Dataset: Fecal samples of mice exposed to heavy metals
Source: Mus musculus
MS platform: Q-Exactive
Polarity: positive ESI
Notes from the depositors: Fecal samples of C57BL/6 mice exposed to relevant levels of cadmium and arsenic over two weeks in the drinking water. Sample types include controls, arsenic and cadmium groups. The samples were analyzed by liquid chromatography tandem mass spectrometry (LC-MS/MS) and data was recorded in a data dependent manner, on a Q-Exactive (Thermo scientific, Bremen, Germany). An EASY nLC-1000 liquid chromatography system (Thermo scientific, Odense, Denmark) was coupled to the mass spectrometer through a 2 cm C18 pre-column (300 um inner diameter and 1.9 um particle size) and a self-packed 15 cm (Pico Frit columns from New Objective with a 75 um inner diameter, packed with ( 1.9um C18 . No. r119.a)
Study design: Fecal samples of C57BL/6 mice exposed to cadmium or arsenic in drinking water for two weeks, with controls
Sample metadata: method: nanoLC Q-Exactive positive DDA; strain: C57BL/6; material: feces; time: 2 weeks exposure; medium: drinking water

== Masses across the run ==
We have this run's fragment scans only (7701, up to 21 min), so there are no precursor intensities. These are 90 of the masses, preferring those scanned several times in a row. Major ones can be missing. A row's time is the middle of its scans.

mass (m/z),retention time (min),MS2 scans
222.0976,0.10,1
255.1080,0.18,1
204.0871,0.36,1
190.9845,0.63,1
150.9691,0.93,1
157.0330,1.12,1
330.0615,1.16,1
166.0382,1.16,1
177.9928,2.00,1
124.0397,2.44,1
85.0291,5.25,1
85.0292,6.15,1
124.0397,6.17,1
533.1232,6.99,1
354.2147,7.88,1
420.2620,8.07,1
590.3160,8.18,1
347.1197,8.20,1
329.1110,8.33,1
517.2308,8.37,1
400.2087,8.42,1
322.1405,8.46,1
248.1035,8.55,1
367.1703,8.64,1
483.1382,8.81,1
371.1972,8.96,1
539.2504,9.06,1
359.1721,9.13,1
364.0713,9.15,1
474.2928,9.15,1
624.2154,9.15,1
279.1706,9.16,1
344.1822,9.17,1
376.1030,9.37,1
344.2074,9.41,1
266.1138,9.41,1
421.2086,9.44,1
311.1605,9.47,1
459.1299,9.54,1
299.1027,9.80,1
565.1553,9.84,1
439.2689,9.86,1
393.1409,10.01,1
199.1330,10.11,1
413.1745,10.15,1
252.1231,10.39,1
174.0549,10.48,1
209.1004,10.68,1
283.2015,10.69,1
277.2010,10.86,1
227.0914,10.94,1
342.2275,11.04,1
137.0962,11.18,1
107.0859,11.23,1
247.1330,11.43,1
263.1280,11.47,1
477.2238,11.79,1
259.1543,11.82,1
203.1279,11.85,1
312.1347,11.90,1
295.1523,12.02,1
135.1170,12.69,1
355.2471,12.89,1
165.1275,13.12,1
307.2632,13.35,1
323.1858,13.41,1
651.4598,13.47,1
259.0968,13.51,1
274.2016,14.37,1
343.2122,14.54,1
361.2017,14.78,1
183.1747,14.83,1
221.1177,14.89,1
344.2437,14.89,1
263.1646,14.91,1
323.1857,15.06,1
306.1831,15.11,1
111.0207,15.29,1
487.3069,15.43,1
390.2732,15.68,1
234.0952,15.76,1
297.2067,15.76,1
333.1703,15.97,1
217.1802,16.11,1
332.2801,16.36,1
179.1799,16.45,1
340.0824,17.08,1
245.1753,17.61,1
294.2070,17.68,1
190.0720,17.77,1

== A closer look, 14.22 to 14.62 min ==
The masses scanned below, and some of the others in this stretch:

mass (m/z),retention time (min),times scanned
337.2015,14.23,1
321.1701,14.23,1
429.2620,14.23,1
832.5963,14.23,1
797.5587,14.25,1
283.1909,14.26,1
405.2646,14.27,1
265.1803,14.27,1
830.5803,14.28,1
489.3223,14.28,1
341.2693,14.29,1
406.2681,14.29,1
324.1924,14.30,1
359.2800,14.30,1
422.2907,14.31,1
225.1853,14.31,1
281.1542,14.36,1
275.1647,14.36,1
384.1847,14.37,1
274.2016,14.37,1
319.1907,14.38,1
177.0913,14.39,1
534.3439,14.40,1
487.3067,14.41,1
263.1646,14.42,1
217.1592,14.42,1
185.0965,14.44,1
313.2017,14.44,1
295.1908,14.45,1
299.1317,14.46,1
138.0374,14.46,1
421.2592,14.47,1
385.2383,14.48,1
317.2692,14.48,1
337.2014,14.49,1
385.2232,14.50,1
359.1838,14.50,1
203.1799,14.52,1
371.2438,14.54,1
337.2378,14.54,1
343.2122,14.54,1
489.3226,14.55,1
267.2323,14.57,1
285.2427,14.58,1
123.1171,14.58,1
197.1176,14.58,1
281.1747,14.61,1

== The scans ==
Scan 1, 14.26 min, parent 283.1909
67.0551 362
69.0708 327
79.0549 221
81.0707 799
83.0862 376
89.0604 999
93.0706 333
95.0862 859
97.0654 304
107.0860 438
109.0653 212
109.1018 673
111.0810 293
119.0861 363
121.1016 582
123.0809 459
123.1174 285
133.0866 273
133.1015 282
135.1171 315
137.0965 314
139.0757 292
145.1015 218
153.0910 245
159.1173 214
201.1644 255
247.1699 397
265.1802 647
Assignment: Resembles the [M+H-H2O]+ spectrum of FA 18:2;O3 (m/z 311.2217); the precursor differs by -C2H4. That gives C16H27O4+. The formula is firmer than the structure.
Peak assignments:
- 265.1802 C16H25O3+ (loss of H2O)
- 247.1699 C16H23O2+ (loss of 2 H2O)
- 201.1644 C15H21+
- 145.1015 C11H13+
- 137.0965 C9H13O+
- 135.1171 C10H15+
- 133.1015 C10H13+
- 123.1174 C9H15+
- 123.0809 C8H11O+
- 121.1016 C9H13+
- 119.0861 C9H11+
- 111.0810 C7H11O+
- 109.1018 C8H13+
- 109.0653 C7H9O+
- 107.0860 C8H11+
- 97.0654 C6H9O+
- 95.0862 C7H11+
- 93.0706 C7H9+
- 83.0862 C6H11+
- 81.0707 C6H9+
- 79.0549 C6H7+
- 69.0708 C5H9+
- 67.0551 C5H7+

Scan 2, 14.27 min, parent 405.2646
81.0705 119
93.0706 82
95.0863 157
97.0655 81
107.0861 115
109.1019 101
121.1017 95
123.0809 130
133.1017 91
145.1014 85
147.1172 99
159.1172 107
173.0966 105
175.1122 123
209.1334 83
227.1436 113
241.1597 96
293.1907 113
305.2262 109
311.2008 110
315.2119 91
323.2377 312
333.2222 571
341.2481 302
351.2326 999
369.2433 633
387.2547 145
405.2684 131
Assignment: Composition C24H37O5+; not identified further. Class: Steroids and steroid derivatives.
Peak assignments:
- 405.2684 C24H37O5+ precursor
- 387.2547 C24H35O4+ (loss of H2O)
- 369.2433 C24H33O3+ (loss of 2 H2O)
- 351.2326 C24H31O2+ (loss of 3 H2O)
- 341.2481 C23H33O2+ (loss of CH2O2 + H2O)
- 333.2222 C24H29O+
- 323.2377 C23H31O+
- 315.2119 C24H27+
- 311.2008 C21H27O2+
- 305.2262 C23H29+
- 293.1907 C21H25O+
- 241.1597 C17H21O+
- 227.1436 C16H19O+
- 209.1334 C16H17+
- 175.1122 C12H15O+
- 173.0966 C12H13O+
- 159.1172 C12H15+
- 147.1172 C11H15+
- 145.1014 C11H13+
- 133.1017 C10H13+
- 123.0809 C8H11O+
- 121.1017 C9H13+
- 109.1019 C8H13+
- 107.0861 C8H11+
- 97.0655 C6H9O+
- 95.0863 C7H11+
- 93.0706 C7H9+
- 81.0705 C6H9+

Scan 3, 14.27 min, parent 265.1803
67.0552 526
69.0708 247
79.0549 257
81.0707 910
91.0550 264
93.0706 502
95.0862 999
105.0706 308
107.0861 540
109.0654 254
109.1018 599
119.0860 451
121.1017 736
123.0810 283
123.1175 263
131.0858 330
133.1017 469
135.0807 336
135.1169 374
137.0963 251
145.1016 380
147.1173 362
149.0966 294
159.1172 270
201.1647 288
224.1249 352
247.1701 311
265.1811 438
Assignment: Composition C16H25O3+; not identified further.
Peak assignments:
- 265.1811 C16H25O3+ precursor
- 247.1701 C16H23O2+ (loss of H2O)
- 201.1647 C15H21+ (loss of CH2O2 + H2O)
- 159.1172 C12H15+
- 149.0966 C10H13O+
- 147.1173 C11H15+
- 145.1016 C11H13+
- 137.0963 C9H13O+
- 135.1169 C10H15+
- 135.0807 C9H11O+
- 133.1017 C10H13+
- 131.0858 C10H11+
- 123.1175 C9H15+
- 123.0810 C8H11O+
- 121.1017 C9H13+
- 119.0860 C9H11+
- 109.1018 C8H13+
- 109.0654 C7H9O+
- 107.0861 C8H11+
- 105.0706 C8H9+
- 95.0862 C7H11+
- 93.0706 C7H9+
- 91.0550 C7H7+
- 81.0707 C6H9+
- 79.0549 C6H7+
- 69.0708 C5H9+
- 67.0552 C5H7+

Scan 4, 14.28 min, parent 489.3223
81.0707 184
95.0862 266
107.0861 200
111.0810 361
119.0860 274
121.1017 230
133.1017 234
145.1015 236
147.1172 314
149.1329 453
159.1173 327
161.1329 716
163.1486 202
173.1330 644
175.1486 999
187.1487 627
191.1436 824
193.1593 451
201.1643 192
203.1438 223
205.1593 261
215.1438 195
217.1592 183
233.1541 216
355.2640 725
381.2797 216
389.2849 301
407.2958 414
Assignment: Best ion formula, uncertain: C29H45O6+.
Peak assignments:
- 407.2958 C28H39O2+
- 389.2849 C28H37O+
- 381.2797 C26H37O2+
- 355.2640 C24H35O2+
- 233.1541 C15H21O2+
- 217.1592 C15H21O+
- 215.1438 C15H19O+
- 205.1593 C14H21O+
- 203.1438 C14H19O+
- 201.1643 C15H21+
- 193.1593 C13H21O+
- 191.1436 C13H19O+
- 187.1487 C14H19+
- 175.1486 C13H19+
- 173.1330 C13H17+
- 163.1486 C12H19+
- 161.1329 C12H17+
- 159.1173 C12H15+
- 149.1329 C11H17+
- 147.1172 C11H15+
- 145.1015 C11H13+
- 133.1017 C10H13+
- 121.1017 C9H13+
- 119.0860 C9H11+
- 111.0810 C7H11O+
- 107.0861 C8H11+
- 95.0862 C7H11+
- 81.0707 C6H9+
Ranked candidates for C29H44O6 [M+H]+:
- CC1(C)CCC2(C(=O)O)CCC3=C(CCC4C3(C)CCC3C4(C)CC(O)C(O)C3(C)C(=O)O)C2C1 11%
- other 89%

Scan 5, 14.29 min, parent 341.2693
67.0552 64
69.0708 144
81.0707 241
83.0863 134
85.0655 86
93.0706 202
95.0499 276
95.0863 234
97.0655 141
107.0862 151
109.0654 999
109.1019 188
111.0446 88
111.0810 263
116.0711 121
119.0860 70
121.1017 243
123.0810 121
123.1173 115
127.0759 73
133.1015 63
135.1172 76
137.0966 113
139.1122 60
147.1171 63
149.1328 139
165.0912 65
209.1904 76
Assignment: Composition C20H37O4+; not identified further.
Peak assignments:
- 209.1904 C14H25O+
- 165.0912 C10H13O2+
- 149.1328 C11H17+
- 147.1171 C11H15+
- 139.1122 C9H15O+
- 137.0966 C9H13O+
- 135.1172 C10H15+
- 133.1015 C10H13+
- 127.0759 C7H11O2+
- 123.1173 C9H15+
- 123.0810 C8H11O+
- 121.1017 C9H13+
- 119.0860 C9H11+
- 111.0810 C7H11O+
- 111.0446 C6H7O2+
- 109.1019 C8H13+
- 109.0654 C7H9O+
- 107.0862 C8H11+
- 97.0655 C6H9O+
- 95.0863 C7H11+
- 95.0499 C6H7O+
- 93.0706 C7H9+
- 85.0655 C5H9O+
- 83.0863 C6H11+
- 81.0707 C6H9+
- 69.0708 C5H9+
- 67.0552 C5H7+

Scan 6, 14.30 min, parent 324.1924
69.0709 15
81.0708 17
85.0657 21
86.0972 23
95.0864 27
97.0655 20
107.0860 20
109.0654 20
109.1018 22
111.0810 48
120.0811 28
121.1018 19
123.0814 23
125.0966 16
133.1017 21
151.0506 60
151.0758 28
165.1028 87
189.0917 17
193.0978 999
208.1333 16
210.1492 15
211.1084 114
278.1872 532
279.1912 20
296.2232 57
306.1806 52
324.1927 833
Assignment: Likely formula C16H25N3O4 ([M+H]+, ion C16H26N3O4+). Class: Carboxylic acids and derivatives.
Peak assignments:
- 324.1927 C16H26N3O4+ precursor
- 278.1872 C15H24N3O2+ (loss of CH2O2)
- 211.1084 C10H15N2O3+
- 193.0978 C10H13N2O2+
- 165.1028 C9H13N2O+
- 151.0506 C7H7N2O2+
- 111.0810 C7H11O+

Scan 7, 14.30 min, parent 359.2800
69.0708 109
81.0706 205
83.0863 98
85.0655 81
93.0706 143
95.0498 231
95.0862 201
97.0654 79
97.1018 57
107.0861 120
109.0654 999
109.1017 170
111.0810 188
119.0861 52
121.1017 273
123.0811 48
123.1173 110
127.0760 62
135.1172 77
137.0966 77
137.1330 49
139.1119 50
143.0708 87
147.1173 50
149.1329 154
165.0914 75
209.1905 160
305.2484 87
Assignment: Likely formula C20H38O5 ([M+H]+, ion C20H39O5+).
Peak assignments:
- 305.2484 C20H33O2+ (loss of 3 H2O)
- 209.1905 C14H25O+
- 165.0914 C10H13O2+
- 149.1329 C11H17+
- 147.1173 C11H15+
- 143.0708 C7H11O3+
- 139.1119 C9H15O+
- 137.1330 C10H17+
- 137.0966 C9H13O+
- 135.1172 C10H15+
- 127.0760 C7H11O2+
- 123.1173 C9H15+
- 123.0811 C8H11O+
- 121.1017 C9H13+
- 119.0861 C9H11+
- 111.0810 C7H11O+
- 109.1017 C8H13+
- 109.0654 C7H9O+
- 107.0861 C8H11+
- 97.1018 C7H13+
- 97.0654 C6H9O+
- 95.0862 C7H11+
- 95.0498 C6H7O+
- 93.0706 C7H9+
- 85.0655 C5H9O+
- 83.0863 C6H11+
- 81.0706 C6H9+
- 69.0708 C5H9+

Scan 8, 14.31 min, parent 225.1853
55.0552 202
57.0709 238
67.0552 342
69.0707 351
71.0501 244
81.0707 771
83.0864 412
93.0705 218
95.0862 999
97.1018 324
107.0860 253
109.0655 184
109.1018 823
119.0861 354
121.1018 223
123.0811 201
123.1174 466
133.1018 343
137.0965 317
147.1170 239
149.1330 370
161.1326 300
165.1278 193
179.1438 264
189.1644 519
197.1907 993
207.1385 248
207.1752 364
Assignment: Composition C14H25O2+; not identified further.
Peak assignments:
- 207.1752 C14H23O+ (loss of H2O)
- 197.1907 C13H25O+ (loss of CO)
- 189.1644 C14H21+ (loss of 2 H2O)
- 179.1438 C12H19O+ (loss of C2H6O)
- 165.1278 C11H17O+ (loss of C3H8O)
- 161.1326 C12H17+
- 149.1330 C11H17+ (loss of C3H8O2)
- 147.1170 C11H15+
- 137.0965 C9H13O+ (loss of C5H12O)
- 123.1174 C9H15+
- 123.0811 C8H11O+
- 121.1018 C9H13+
- 119.0861 C9H11+
- 109.1018 C8H13+
- 109.0655 C7H9O+
- 107.0860 C8H11+
- 97.1018 C7H13+
- 95.0862 C7H11+
- 93.0705 C7H9+
- 83.0864 C6H11+
- 81.0707 C6H9+
- 71.0501 C4H7O+
- 69.0707 C5H9+
- 67.0552 C5H7+
- 57.0709 C4H9+
- 55.0552 C4H7+

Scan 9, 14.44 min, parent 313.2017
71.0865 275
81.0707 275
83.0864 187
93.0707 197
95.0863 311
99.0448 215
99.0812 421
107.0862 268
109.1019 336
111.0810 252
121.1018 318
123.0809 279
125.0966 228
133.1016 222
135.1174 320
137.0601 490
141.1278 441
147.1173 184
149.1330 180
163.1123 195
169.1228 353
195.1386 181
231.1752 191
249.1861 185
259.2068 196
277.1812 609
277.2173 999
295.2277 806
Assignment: Likely formula C17H28O5 ([M+H]+, ion C17H29O5+).
Peak assignments:
- 277.1812 C17H25O3+ (loss of 2 H2O)
- 249.1861 C16H25O2+ (loss of CH2O2 + H2O)
- 231.1752 C16H23O+
- 195.1386 C12H19O2+
- 169.1228 C10H17O2+
- 163.1123 C11H15O+
- 149.1330 C11H17+
- 147.1173 C11H15+
- 141.1278 C9H17O+
- 137.0601 C8H9O2+
- 135.1174 C10H15+
- 133.1016 C10H13+
- 125.0966 C8H13O+
- 123.0809 C8H11O+
- 121.1018 C9H13+
- 111.0810 C7H11O+
- 109.1019 C8H13+
- 107.0862 C8H11+
- 99.0812 C6H11O+
- 99.0448 C5H7O2+
- 95.0863 C7H11+
- 93.0707 C7H9+
- 83.0864 C6H11+
- 81.0707 C6H9+
- 71.0865 C5H11+

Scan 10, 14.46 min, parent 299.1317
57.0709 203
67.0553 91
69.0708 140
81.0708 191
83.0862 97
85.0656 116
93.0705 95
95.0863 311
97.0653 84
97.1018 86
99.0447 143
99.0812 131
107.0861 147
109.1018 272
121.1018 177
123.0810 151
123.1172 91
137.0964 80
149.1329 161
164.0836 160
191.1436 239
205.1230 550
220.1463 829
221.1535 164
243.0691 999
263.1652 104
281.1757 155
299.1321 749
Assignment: Best ion formula, uncertain: C15H23O4S+.
Peak assignments:
- 299.1321 C15H23O4S+ precursor
- 243.0691 C11H15O4S+ (loss of C4H8)
- 221.1535 C14H21O2+ (loss of CH2O2S)
- 220.1463 C14H20O2+•
- 205.1230 C13H17O2+ (loss of C2H6O2S)
- 191.1436 C13H19O+
- 164.0836 C10H12O2+•
- 149.1329 C11H17+
- 137.0964 C9H13O+
- 123.1172 C9H15+
- 123.0810 C8H11O+
- 121.1018 C9H13+
- 109.1018 C8H13+
- 107.0861 C8H11+
- 99.0812 C6H11O+
- 99.0447 C5H7O2+
- 97.1018 C7H13+
- 97.0653 C6H9O+
- 95.0863 C7H11+
- 93.0705 C7H9+
- 85.0656 C5H9O+
- 83.0862 C6H11+
- 81.0708 C6H9+
- 69.0708 C5H9+
- 67.0553 C5H7+
- 57.0709 C4H9+

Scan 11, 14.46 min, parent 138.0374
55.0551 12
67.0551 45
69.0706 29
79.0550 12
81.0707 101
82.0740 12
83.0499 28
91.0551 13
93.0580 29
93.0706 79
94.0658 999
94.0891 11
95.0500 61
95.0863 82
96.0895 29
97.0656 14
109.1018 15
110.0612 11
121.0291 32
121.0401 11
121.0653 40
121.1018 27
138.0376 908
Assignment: Likely formula C7H7NS ([M+H]+, ion C7H8NS+).
Peak assignments:
- 138.0376 C7H8NS+ precursor
- 94.0658 C6H8N+ (loss of CS)
- 67.0551 C5H7+ (loss of C2HNS)
Ranked candidates for C7H7NS [M+H]+:
- N-phenylmethanethioamide, S=CNc1ccccc1 18%
- 4-aminothiobenzaldehyde, Nc1ccc(C=S)cc1 12%
- other 70%

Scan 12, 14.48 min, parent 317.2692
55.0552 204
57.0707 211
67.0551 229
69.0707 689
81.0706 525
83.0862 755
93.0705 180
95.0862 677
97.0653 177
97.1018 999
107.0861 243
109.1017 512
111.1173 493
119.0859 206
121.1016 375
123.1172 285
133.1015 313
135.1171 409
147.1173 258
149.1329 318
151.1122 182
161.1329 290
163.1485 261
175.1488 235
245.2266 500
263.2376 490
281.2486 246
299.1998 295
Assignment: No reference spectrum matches. Formula: undetermined. Mass differences fit 2 H2O to 281.2486, 3 H2O to 263.2376. By mass alone: 111.1173 C8H15+, 109.1017 C8H13+, 107.0861 C8H11+, 97.1018 C7H13+, 97.0653 C6H9O+, 95.0862 C7H11+, 93.0705 C7H9+, 83.0862 C6H11+, 81.0706 C6H9+, 69.0707 C5H9+, 67.0551 C5H7+, 57.0707 C4H9+, 55.0552 C4H7+.

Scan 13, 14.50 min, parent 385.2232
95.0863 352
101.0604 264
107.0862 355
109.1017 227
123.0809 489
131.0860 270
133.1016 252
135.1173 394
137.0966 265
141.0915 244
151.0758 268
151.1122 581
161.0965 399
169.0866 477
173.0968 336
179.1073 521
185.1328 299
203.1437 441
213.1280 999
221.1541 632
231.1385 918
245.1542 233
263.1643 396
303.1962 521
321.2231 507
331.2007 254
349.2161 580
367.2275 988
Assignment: Best ion formula, uncertain: C20H33O7+. This ion alone may not settle the call.
Peak assignments:
- 303.1962 C19H27O3+
- 263.1643 C16H23O3+
- 221.1541 C14H21O2+
- 203.1437 C14H19O+
- 185.1328 C14H17+
- 179.1073 C11H15O2+
- 173.0968 C12H13O+
- 169.0866 C9H13O3+
- 161.0965 C11H13O+
- 151.1122 C10H15O+
- 151.0758 C9H11O2+
- 141.0915 C8H13O2+
- 137.0966 C9H13O+
- 135.1173 C10H15+
- 133.1016 C10H13+
- 131.0860 C10H11+
- 123.0809 C8H11O+
- 109.1017 C8H13+
- 107.0862 C8H11+
- 101.0604 C5H9O2+
- 95.0863 C7H11+

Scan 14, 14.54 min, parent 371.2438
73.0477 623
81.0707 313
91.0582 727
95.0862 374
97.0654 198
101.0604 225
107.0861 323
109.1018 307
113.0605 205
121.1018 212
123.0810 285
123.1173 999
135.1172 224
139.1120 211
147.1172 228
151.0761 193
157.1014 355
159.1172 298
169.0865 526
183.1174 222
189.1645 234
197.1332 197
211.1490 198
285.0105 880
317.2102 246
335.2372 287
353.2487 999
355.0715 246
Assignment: Best ion formula, uncertain: C20H35O6+. This ion alone may not settle the call.
Peak assignments:
- 197.1332 C15H17+
- 189.1645 C14H21+
- 183.1174 C14H15+
- 169.0865 C9H13O3+
- 159.1172 C12H15+
- 157.1014 C12H13+
- 151.0761 C9H11O2+
- 147.1172 C11H15+
- 139.1120 C9H15O+
- 135.1172 C10H15+
- 123.1173 C9H15+
- 123.0810 C8H11O+
- 121.1018 C9H13+
- 113.0605 C6H9O2+
- 109.1018 C8H13+
- 107.0861 C8H11+
- 101.0604 C5H9O2+
- 97.0654 C6H9O+
- 95.0862 C7H11+
- 81.0707 C6H9+

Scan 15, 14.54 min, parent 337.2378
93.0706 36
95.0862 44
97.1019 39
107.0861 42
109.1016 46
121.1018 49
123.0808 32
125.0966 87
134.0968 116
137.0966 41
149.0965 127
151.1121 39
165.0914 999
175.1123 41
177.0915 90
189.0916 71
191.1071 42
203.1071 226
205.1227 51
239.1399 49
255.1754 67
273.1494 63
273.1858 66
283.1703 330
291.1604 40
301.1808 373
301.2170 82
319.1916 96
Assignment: Likely formula C20H32O4 ([M+H]+, ion C20H33O4+).
Peak assignments:
- 301.2170 C20H29O2+ (loss of 2 H2O)
- 273.1858 C18H25O2+
- 255.1754 C18H23O+
- 205.1227 C13H17O2+
- 191.1071 C12H15O2+
- 177.0915 C11H13O2+
- 175.1123 C12H15O+
- 165.0914 C10H13O2+
- 149.0965 C10H13O+
- 137.0966 C9H13O+
- 125.0966 C8H13O+
- 121.1018 C9H13+
- 109.1016 C8H13+
- 107.0861 C8H11+
- 95.0862 C7H11+

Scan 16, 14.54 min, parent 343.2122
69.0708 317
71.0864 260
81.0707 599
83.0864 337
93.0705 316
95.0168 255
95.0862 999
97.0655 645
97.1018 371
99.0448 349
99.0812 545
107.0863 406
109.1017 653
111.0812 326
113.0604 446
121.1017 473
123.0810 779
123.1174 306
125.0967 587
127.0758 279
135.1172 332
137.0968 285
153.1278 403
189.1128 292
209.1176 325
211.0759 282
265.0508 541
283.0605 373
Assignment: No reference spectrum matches. Formula: undetermined. By mass alone: 137.0968 C9H13O+, 135.1172 C10H15+, 123.1174 C9H15+, 121.1017 C9H13+, 113.0604 C6H9O2+, 111.0812 C7H11O+, 109.1017 C8H13+, 107.0863 C8H11+, 99.0812 C6H11O+, 99.0448 C5H7O2+, 97.1018 C7H13+, 97.0655 C6H9O+, 95.0862 C7H11+, 93.0705 C7H9+, 83.0864 C6H11+, 81.0707 C6H9+, 71.0864 C5H11+, 69.0708 C5H9+.

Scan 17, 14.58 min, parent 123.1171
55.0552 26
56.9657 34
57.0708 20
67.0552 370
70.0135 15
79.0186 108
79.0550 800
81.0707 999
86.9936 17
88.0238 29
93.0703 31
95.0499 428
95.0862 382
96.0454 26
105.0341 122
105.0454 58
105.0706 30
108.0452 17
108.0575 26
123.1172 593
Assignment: Composition C9H15+; not identified further. This scan alone may not settle the call.
Peak assignments:
- 123.1172 C9H15+ precursor
- 95.0862 C7H11+ (loss of C2H4)
- 81.0707 C6H9+ (loss of C3H6)
- 79.0550 C6H7+ (loss of C3H8)
- 67.0552 C5H7+ (loss of C4H8)

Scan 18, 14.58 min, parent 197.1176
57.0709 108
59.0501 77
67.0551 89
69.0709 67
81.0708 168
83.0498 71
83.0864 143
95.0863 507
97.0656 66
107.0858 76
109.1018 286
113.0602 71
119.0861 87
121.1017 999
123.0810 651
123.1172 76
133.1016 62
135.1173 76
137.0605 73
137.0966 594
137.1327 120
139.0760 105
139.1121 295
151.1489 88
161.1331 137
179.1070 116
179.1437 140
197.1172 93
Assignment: Composition C11H17O3+; not identified further.
Peak assignments:
- 197.1172 C11H17O3+ precursor
- 179.1070 C11H15O2+ (loss of H2O)
- 139.1121 C9H15O+ (loss of C2H2O2)
- 139.0760 C8H11O2+ (loss of C3H6O)
- 137.0966 C9H13O+ (loss of C2H4O2)
- 137.0605 C8H9O2+ (loss of C3H8O)
- 135.1173 C10H15+ (loss of CH2O3)
- 133.1016 C10H13+ (loss of CH2O2 + H2O)
- 123.1172 C9H15+ (loss of C2H2O3)
- 123.0810 C8H11O+ (loss of C3H6O2)
- 121.1017 C9H13+ (loss of C2H4O3)
- 119.0861 C9H11+ (loss of C2H6O3)
- 113.0602 C6H9O2+ (loss of C5H8O)
- 109.1018 C8H13+ (loss of C3H4O3)
- 107.0858 C8H11+ (loss of C3H6O3)
- 97.0656 C6H9O+
- 95.0863 C7H11+
- 83.0864 C6H11+
- 83.0498 C5H7O+
- 81.0708 C6H9+
- 69.0709 C5H9+
- 67.0551 C5H7+
- 59.0501 C3H7O+
- 57.0709 C4H9+

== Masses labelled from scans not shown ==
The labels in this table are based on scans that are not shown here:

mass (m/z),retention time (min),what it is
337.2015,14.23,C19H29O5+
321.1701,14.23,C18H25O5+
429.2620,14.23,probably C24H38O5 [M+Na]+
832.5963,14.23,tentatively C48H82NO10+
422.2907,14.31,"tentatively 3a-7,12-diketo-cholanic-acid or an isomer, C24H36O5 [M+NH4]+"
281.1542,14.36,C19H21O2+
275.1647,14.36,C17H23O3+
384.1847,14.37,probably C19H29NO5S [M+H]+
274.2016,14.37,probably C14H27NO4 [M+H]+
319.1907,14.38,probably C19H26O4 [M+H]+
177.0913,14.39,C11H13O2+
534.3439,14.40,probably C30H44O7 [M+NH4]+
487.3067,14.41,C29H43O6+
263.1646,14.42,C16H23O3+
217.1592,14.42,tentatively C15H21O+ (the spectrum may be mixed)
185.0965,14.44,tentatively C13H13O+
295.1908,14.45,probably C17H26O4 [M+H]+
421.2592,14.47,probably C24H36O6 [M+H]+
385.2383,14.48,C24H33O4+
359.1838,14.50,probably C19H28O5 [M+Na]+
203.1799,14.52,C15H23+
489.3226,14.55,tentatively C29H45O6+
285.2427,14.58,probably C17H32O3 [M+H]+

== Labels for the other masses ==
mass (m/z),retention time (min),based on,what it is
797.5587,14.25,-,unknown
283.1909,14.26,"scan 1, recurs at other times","C16H27O4+ (perhaps background, or a peak's tail)"
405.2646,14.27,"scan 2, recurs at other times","C24H37O5+ (perhaps background, or a peak's tail)"
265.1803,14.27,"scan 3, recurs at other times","C16H25O3+ (perhaps background, or a peak's tail)"
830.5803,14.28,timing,probably [2M+NH4]+ of the molecule that gives 429.2620 (C24H38O5)
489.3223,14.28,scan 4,tentatively C29H45O6+
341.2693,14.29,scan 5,C20H37O4+
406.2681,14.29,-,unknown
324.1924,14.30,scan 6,probably C16H25N3O4 [M+H]+
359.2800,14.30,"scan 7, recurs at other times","probably C20H38O5 [M+H]+ (perhaps background, or a peak's tail)"
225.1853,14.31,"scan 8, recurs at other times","C14H25O2+ (perhaps background, or a peak's tail)"
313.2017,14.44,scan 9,probably C17H28O5 [M+H]+
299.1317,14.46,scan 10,tentatively C15H23O4S+
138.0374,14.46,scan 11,probably C7H7NS [M+H]+
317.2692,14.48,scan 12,unknown
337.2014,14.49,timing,probably [M+H]+ of the molecule that gives 359.1838 (C19H28O5)
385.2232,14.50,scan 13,tentatively C20H33O7+
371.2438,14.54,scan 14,tentatively C20H35O6+
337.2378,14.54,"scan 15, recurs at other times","probably C20H32O4 [M+H]+ (perhaps background, or a peak's tail)"
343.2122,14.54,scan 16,unknown
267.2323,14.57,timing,probably [M+H-H2O]+ of the molecule that gives 285.2427 (C17H32O3)
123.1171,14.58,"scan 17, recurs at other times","probably C9H15+ (perhaps background, or a peak's tail)"
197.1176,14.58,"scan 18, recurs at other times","C11H17O3+ (perhaps background, or a peak's tail)"
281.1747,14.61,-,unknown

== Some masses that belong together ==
- At 14.23 min, 2 masses probably come from one molecule, C24H38O5: 429.2620 [M+Na]+ and 830.5803 [2M+NH4]+.
- At 14.50 min, 2 masses probably come from one molecule, C19H28O5: 359.1838 [M+Na]+ and 337.2014 [M+H]+.
- At 14.58 min, 2 masses probably come from one molecule, C17H32O3: 285.2427 [M+H]+ and 267.2323 [M+H-H2O]+.